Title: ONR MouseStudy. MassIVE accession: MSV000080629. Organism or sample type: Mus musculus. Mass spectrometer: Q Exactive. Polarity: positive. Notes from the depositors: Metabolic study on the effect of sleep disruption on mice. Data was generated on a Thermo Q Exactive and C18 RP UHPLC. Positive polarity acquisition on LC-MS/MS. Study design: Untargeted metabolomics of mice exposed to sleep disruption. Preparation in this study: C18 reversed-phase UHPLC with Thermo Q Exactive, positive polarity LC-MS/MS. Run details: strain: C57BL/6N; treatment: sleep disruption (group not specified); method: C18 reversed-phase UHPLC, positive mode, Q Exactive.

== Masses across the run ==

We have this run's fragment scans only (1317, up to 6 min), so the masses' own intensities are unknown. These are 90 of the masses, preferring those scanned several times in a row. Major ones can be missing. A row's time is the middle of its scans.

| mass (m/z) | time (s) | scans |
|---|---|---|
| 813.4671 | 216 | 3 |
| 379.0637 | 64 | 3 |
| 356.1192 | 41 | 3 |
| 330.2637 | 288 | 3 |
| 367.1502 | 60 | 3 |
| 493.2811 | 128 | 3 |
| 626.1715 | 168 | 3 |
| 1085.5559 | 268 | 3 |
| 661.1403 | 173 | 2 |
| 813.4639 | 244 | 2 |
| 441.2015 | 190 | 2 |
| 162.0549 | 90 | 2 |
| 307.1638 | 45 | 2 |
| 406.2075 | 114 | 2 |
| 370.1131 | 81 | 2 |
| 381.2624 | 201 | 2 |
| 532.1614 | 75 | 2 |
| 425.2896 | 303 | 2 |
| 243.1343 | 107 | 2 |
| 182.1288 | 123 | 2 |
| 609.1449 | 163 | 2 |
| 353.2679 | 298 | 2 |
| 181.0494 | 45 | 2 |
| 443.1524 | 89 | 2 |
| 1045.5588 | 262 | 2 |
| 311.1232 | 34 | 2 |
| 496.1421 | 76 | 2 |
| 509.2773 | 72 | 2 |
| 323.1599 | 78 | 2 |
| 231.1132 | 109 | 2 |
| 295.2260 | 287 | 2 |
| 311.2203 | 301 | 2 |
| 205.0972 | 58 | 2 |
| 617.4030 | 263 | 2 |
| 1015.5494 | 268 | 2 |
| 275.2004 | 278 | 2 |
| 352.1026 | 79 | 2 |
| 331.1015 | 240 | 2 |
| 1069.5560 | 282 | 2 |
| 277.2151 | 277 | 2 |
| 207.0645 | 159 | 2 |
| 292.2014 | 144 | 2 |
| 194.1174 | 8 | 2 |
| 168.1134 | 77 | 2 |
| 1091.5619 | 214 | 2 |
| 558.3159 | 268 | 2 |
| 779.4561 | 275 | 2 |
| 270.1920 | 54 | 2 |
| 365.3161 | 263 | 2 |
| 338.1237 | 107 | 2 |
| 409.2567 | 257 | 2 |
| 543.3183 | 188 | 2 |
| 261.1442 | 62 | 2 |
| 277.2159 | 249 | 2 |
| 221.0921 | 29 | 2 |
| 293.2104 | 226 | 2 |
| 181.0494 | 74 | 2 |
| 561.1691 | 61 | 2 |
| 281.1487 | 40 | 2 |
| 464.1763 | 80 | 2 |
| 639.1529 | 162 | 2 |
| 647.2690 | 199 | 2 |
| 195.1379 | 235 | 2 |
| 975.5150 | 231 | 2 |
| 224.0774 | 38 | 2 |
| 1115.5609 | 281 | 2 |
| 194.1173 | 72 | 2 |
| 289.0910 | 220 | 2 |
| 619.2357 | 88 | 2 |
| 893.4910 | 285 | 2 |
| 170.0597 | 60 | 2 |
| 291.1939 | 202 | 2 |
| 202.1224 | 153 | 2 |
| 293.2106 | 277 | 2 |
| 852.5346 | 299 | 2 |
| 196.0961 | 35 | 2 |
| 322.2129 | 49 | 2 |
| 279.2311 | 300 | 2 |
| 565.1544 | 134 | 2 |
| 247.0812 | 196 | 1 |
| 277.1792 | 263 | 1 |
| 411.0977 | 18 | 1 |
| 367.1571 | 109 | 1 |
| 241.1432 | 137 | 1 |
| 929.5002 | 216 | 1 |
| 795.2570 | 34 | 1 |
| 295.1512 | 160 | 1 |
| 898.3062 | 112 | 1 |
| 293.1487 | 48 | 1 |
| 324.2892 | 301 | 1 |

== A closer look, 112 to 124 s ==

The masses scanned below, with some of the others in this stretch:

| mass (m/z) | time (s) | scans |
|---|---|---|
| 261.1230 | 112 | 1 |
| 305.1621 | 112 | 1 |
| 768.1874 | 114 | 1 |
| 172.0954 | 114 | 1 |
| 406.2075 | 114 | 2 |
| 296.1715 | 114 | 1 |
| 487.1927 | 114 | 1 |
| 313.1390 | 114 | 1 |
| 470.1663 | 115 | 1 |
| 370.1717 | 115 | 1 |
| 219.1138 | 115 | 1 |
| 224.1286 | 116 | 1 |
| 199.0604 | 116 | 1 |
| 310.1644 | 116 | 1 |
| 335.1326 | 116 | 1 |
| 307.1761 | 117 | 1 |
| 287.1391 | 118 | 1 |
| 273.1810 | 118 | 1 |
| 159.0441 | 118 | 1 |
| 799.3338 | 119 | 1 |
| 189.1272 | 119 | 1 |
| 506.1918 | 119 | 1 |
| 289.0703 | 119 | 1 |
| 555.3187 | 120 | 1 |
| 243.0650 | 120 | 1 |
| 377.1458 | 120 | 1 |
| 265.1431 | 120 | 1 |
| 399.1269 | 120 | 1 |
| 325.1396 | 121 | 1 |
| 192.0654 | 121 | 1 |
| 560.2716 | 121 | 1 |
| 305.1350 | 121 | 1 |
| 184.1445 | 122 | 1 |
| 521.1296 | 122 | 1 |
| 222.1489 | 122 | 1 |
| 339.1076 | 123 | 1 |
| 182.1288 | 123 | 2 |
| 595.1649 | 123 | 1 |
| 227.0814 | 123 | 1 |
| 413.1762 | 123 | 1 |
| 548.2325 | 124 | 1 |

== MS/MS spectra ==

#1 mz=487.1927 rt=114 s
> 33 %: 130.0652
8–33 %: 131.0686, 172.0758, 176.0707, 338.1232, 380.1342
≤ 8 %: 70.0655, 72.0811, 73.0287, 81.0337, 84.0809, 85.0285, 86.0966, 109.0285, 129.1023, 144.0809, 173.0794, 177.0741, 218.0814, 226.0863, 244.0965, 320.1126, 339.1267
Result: C21H31N2O11+; most likely C21H27NO11 as [M+NH4]+. No structure assigned.
Annotated peaks: 70.0655 = C4H8N+; 86.0966 = C5H12N+; 130.0652 = C9H8N+; 144.0809 = C10H10N+; 172.0758 = C11H10NO+; 176.0707 = C10H10NO2+; 338.1232 = C16H20NO7+; 380.1342 = C18H22NO8+

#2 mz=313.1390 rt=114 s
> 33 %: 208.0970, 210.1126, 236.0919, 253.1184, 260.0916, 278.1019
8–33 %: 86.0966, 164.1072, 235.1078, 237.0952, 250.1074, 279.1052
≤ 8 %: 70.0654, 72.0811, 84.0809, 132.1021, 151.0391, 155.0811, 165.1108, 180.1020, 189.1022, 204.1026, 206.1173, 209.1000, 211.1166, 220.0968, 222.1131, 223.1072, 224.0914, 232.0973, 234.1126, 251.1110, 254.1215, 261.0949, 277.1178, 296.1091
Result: Composition C14H21N2O6+; not identified further.
Annotated peaks: 72.0811 = C4H10N+; 86.0966 = C5H12N+; 151.0391 = C8H7O3+; 164.1072 = C10H14NO+; 180.1020 = C10H14NO2+; 189.1022 = C11H13N2O+; 208.0970 = C11H14NO3+; 210.1126 = C11H16NO3+; 235.1078 = C12H15N2O3+ (C2H6O3 lost); 236.0919 = C12H14NO4+ (C2H7NO2 lost); 250.1074 = C13H16NO4+ (CH5NO2 lost); 253.1184 = C12H17N2O4+ (C2H4O2 lost); 260.0916 = C14H14NO4+ (2 H2O + NH3 lost); 277.1178 = C14H17N2O4+ (2 H2O lost); 278.1019 = C14H16NO5+ (H2O + NH3 lost)

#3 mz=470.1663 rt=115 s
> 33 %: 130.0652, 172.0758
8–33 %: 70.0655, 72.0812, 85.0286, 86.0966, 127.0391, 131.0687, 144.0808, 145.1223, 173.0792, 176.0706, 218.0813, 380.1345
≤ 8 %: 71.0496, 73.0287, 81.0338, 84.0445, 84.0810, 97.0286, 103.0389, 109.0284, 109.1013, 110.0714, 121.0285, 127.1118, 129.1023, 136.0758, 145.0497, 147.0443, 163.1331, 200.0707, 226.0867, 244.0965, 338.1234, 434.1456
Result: Appears at about the same time as scan 1, and together they fit one molecule, C21H27NO11, as [M+NH4]+ there and [M+H]+ here. The ion is then C21H28NO11+.
Annotated peaks: 70.0655 = C4H8N+; 71.0496 = C4H7O+; 72.0812 = C4H10N+; 73.0287 = C3H5O2+; 81.0338 = C5H5O+; 84.0445 = C4H6NO+; 84.0810 = C5H10N+; 85.0286 = C4H5O2+; 86.0966 = C5H12N+; 97.0286 = C5H5O2+; 103.0389 = C4H7O3+; 109.0284 = C6H5O2+; 109.1013 = C8H13+; 121.0285 = C7H5O2+; 127.0391 = C6H7O3+; 127.1118 = C8H15O+; 130.0652 = C9H8N+; 144.0808 = C10H10N+; 145.0497 = C6H9O4+; 145.1223 = C8H17O2+; 147.0443 = C9H7O2+; 163.1331 = C8H19O3+; 172.0758 = C11H10NO+; 176.0706 = C10H10NO2+; 200.0707 = C12H10NO2+; 218.0813 = C12H12NO3+; 226.0867 = C14H12NO2+; 244.0965 = C14H14NO3+; 338.1234 = C16H20NO7+; 380.1345 = C18H22NO8+ (C3H6O3 lost)

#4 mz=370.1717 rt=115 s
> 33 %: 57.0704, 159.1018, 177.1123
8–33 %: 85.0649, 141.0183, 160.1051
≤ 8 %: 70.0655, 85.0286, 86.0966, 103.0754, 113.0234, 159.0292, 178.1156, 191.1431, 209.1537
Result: C14H28NO10+; most likely C14H24O10 as [M+NH4]+. No structure assigned.
Annotated peaks: 57.0704 = C4H9+; 85.0286 = C4H5O2+; 85.0649 = C5H9O+; 141.0183 = C6H5O4+; 159.1018 = C8H15O3+; 177.1123 = C8H17O4+

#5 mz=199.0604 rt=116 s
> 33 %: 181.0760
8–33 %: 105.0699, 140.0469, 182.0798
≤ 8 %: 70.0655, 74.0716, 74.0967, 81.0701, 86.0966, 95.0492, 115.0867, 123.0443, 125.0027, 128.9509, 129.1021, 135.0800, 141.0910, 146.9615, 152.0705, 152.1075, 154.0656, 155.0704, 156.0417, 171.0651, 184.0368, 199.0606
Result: Composition C9H11O5+; not identified further. A better scan would help confirm this. Some main peaks are unassigned, so the spectrum may be mixed.

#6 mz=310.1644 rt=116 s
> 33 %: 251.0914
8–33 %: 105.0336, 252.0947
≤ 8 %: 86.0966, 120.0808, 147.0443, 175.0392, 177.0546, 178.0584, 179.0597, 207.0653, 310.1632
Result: [M]+, C16H24NO5, COc1cc(C=CC(=O)OCC[N+](C)(C)C)cc(OC)c1O, Sinapine [level 2].
Annotated peaks: 147.0443 = C9H7O2+ coumaroyl acylium; 207.0653 = C11H11O4+ (piece *C(=O)C=Cc1cc(OC)c(O)c(OC)c1); 251.0914 = C13H15O5+ (piece *CCOC(=O)C=Cc1cc(OC)c(O)c(OC)c1); 310.1632 = precursor

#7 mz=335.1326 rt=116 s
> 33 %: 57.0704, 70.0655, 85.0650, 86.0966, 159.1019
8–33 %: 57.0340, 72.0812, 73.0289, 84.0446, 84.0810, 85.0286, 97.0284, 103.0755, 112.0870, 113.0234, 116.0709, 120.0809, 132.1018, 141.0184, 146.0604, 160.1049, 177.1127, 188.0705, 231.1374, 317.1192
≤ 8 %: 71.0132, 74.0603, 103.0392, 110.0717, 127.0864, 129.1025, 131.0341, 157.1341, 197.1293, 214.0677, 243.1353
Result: Precursor loses C6H8O6 to 159.1019. Low-mass fragments fit 159.1019 C8H15O3+, 157.1341 C8H17N2O+, 129.1025 C6H13N2O+, 120.0809 C8H10N+, 116.0709 C5H10NO2+, 113.0234 C5H5O3+, 103.0392 C4H7O3+, 86.0966 C5H12N+, 85.0286 C4H5O2+, 84.0810 C5H10N+, 84.0446 C4H6NO+, 74.0603 C3H8NO+, 73.0289 C3H5O2+, 72.0812 C4H10N+, 71.0132 C3H3O2+, 70.0655 C4H8N+, 57.0704 C4H9+, 57.0340 C3H5O+. Possible markers: 120.0809 (phenylalanine immonium), 86.0966 (leucine or isoleucine immonium), 84.0446 (glutamate or glutamine fragment).

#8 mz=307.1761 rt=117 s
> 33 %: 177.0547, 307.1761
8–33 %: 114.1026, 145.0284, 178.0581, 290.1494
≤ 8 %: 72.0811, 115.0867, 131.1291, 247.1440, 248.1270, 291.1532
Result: [M+H]+ of C15H22N4O3. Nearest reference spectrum Feruloyl agmatine, COc1cc(C=CC(=O)NCCCCN=C(N)N)ccc1O; the fit is partial, so an isomer is as likely.
Annotated peaks: 72.0811 = C4H10N+; 114.1026 = C5H12N3+; 131.1291 = C5H15N4+; 145.0284 = C9H5O2+; 177.0547 = C10H9O3+; 307.1761 = precursor

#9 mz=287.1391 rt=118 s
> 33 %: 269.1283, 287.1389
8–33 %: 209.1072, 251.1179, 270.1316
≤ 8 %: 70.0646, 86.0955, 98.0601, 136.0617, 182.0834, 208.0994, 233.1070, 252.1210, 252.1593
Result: C16H19N2O3+; most likely C16H18N2O3 as [M+H]+. No structure assigned.
Annotated peaks: 86.0955 = C5H12N+; 209.1072 = C14H13N2+ (C2H6O3 lost); 251.1179 = C16H15N2O+ (2 H2O lost); 269.1283 = C16H17N2O2+ (H2O lost); 287.1389 = precursor
Chance of each structure for C16H18N2O3 [M+H]+: 11% OCC(O)C(O)CCc1nccc2c1[nH]c1ccccc12 (in silico); 89% not listed

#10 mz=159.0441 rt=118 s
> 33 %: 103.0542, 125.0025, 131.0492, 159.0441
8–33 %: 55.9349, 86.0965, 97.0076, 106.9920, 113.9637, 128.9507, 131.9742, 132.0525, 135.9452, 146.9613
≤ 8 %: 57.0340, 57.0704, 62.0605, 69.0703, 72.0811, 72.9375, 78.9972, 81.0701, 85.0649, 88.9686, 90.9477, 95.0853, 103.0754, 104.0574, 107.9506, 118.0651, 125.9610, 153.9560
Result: Precursor loses CO to 131.0492. Low-mass fragments fit 103.0542 C8H7+, 62.0605 C2H8NO+.

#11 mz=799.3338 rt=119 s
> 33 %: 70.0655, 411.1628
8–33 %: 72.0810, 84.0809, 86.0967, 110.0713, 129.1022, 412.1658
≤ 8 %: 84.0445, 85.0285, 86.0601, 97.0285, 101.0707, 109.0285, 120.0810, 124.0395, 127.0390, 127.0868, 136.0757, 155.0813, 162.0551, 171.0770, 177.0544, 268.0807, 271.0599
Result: Low-mass fragments fit 127.0868 C6H11N2O+, 86.0967 C5H12N+, 86.0601 C4H8NO+, 85.0285 C4H5O2+, 84.0809 C5H10N+, 84.0445 C4H6NO+, 72.0810 C4H10N+, 70.0655 C4H8N+. Possible markers: 70.0655 (proline immonium).

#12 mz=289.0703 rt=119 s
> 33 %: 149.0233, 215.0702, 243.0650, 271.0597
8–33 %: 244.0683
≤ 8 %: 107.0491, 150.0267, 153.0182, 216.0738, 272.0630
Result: Tentatively Dihydrokaempferol, O=C1c2c(O)cc(O)cc2OC(c2ccc(O)cc2)C1O (C15H12O6, [M+H]+). Likely class: Flavonoids.
Annotated peaks: 107.0491 = C7H7O+; 149.0233 = C8H5O3+; 153.0182 = C7H5O4+; 215.0702 = C13H11O3+ (C2H2O3 lost); 243.0650 = C14H11O4+ (CH2O2 lost); 271.0597 = C15H11O5+ (H2O lost)
Chance of each structure for C15H12O6 [M+H]+: 59% Dihydrokaempferol, O=C1c2c(O)cc(O)cc2OC(c2ccc(O)cc2)C1O; 41% not listed

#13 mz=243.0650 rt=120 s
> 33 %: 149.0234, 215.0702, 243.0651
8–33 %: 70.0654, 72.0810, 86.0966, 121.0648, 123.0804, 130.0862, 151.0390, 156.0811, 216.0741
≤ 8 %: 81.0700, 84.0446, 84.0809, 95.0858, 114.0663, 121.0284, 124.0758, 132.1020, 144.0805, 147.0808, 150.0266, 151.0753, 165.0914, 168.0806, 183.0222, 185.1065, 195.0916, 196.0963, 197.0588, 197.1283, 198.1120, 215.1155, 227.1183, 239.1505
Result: Precursor loses CO to 215.0702. Low-mass fragments fit 86.0966 C5H12N+, 84.0446 C4H6NO+, 72.0810 C4H10N+, 70.0654 C4H8N+.

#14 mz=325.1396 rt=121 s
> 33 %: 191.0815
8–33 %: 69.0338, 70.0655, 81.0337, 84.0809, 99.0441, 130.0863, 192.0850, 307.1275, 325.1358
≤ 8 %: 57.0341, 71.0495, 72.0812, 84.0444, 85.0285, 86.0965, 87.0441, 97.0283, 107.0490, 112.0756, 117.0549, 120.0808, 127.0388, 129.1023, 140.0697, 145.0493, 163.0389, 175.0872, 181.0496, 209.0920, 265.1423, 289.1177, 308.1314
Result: Tentatively Quinoxalinedione + 2Methyl +, Cc1cc2[nH]c(=O)c(=O)n(CC(O)C(O)C(O)CO)c2cc1C (C15H20N2O6, [M+H]+).
Annotated peaks: 69.0338 = C4H5O+; 70.0655 = C4H8N+; 71.0495 = C4H7O+; 72.0812 = C4H10N+; 81.0337 = C5H5O+; 84.0809 = C5H10N+; 85.0285 = C4H5O2+; 86.0965 = C5H12N+; 99.0441 = C5H7O2+; 112.0756 = C6H10NO+; 120.0808 = C8H10N+; 127.0388 = C6H7O3+; 130.0863 = C6H12NO2+; 175.0872 = C10H11N2O+; 191.0815 = C10H11N2O2+; 209.0920 = C10H13N2O3+; 307.1275 = C15H19N2O5+ (H2O lost); 325.1358 = precursor
Chance of each structure for C15H20N2O6 [M+H]+: 53% Quinoxalinedione + 2Methyl +, Cc1cc2[nH]c(=O)c(=O)n(CC(O)C(O)C(O)CO)c2cc1C; 47% not listed

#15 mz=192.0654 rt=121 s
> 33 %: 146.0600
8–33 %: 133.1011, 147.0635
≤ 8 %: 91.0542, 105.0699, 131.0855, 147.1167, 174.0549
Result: C10H10NO3+; most likely C10H9NO3 as [M+H]+. No structure assigned.
Annotated peaks: 146.0600 = C9H8NO+ (CH2O2 lost); 174.0549 = C10H8NO2+ (H2O lost)
Chance of each structure for C10H9NO3 [M+H]+: 43% 5-hydroxyindole-3-acetic acid, O=C(O)Cc1c[nH]c2ccc(O)cc12; 12% (2-oxo-2,3-dihydro-1H-indol-3-yl)acetic acid, O=C(O)CC1C(O)=Nc2ccccc21; 45% not listed

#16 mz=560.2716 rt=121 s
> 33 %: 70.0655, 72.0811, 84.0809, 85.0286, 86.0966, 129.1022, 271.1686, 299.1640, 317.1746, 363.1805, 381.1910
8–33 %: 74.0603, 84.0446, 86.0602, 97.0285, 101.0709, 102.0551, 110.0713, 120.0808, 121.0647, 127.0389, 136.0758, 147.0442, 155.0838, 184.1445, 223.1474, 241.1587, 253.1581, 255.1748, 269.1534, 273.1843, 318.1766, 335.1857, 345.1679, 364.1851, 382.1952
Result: Low-mass fragments fit 120.0808 C8H10N+, 102.0551 C4H8NO2+, 101.0709 C4H9N2O+, 86.0966 C5H12N+, 86.0602 C4H8NO+, 85.0286 C4H5O2+, 84.0809 C5H10N+, 84.0446 C4H6NO+, 74.0603 C3H8NO+, 72.0811 C4H10N+, 70.0655 C4H8N+. Possible markers: 120.0808 (phenylalanine immonium), 86.0966 (leucine or isoleucine immonium), 84.0809 (lysine or pipecolate immonium).

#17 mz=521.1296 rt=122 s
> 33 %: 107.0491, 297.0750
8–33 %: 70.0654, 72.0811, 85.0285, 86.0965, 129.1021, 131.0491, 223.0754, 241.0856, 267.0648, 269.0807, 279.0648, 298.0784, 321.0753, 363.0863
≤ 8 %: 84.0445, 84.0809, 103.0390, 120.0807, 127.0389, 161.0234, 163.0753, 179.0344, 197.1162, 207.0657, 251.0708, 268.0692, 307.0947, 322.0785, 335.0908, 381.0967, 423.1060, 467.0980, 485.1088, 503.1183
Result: Candidate ion formulas, none certain: C25H21N4O9+, score 0.15. Low-mass fragments fit 120.0807 C8H10N+, 103.0390 C4H7O3+, 86.0965 C5H12N+, 85.0285 C4H5O2+, 84.0809 C5H10N+, 84.0445 C4H6NO+, 72.0811 C4H10N+, 70.0654 C4H8N+. Possible markers: 86.0965 (leucine or isoleucine immonium), 70.0654 (proline immonium).

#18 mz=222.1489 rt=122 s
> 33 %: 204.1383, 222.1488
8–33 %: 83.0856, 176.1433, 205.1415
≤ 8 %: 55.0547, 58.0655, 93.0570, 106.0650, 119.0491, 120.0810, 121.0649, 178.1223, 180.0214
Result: Composition C13H20NO2+; not identified further.
Annotated peaks: 55.0547 = C4H7+; 83.0856 = C6H11+; 119.0491 = C8H7O+; 176.1433 = C12H18N+ (CH2O2 lost); 204.1383 = C13H18NO+ (H2O lost); 222.1488 = precursor

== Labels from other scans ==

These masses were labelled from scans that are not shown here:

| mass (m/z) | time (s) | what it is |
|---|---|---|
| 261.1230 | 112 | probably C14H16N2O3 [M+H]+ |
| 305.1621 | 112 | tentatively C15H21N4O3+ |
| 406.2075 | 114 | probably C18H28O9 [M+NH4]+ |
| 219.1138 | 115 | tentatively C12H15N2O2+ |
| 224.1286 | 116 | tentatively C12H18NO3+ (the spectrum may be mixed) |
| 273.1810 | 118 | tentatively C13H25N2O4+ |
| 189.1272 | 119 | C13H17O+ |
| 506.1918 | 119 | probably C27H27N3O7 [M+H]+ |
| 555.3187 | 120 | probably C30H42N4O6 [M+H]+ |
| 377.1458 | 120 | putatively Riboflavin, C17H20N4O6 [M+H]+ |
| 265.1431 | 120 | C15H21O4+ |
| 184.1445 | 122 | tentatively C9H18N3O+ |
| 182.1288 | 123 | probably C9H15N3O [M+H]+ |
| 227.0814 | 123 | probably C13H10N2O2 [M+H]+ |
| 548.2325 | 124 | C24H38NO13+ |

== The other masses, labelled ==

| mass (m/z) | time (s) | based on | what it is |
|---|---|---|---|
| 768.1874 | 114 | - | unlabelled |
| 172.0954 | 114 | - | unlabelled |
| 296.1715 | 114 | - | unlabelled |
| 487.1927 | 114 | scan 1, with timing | probably [M+NH4]+ of the molecule that gives 470.1663 (C21H27NO11) |
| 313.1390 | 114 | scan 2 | C14H21N2O6+ |
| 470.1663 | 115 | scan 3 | probably C21H27NO11 [M+H]+ |
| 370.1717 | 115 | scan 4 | probably C14H24O10 [M+NH4]+ |
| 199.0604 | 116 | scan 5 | probably C9H11O5+ (the spectrum may be mixed) |
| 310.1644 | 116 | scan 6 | putatively Sinapine, C16H24NO5 [M]+ |
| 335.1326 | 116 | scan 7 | unlabelled |
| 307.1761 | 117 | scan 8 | tentatively Feruloyl agmatine or an isomer, C15H22N4O3 [M+H]+ |
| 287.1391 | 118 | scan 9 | probably C16H18N2O3 [M+H]+ |
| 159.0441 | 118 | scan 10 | unlabelled |
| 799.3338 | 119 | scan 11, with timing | probably [2M+Na]+ of the molecule that gives 406.2075 (C18H28O9) |
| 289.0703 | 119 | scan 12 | tentatively Dihydrokaempferol, C15H12O6 [M+H]+ |
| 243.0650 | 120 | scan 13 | unlabelled |
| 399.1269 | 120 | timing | probably [M+Na]+ of the molecule that gives 377.1458 (putatively Riboflavin) |
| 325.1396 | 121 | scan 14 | tentatively Quinoxalinedione + 2Methyl +, C15H20N2O6 [M+H]+ |
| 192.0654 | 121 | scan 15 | probably C10H9NO3 [M+H]+ |
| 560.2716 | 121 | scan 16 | unlabelled |
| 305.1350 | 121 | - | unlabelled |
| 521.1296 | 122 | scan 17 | unlabelled |
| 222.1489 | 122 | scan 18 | C13H20NO2+ |
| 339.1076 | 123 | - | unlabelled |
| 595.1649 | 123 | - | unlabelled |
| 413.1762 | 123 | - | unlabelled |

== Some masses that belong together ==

- At 114 s, 2 masses probably come from one molecule, C18H28O9: 406.2075 [M+NH4]+ and 799.3338 [2M+Na]+.
- At 115 s, 2 masses probably come from one molecule, C21H27NO11: 470.1663 [M+H]+ and 487.1927 [M+NH4]+.
- At 120 s, 2 masses probably come from one molecule, putatively Riboflavin (C17H20N4O6): 377.1458 [M+H]+ and 399.1269 [M+Na]+.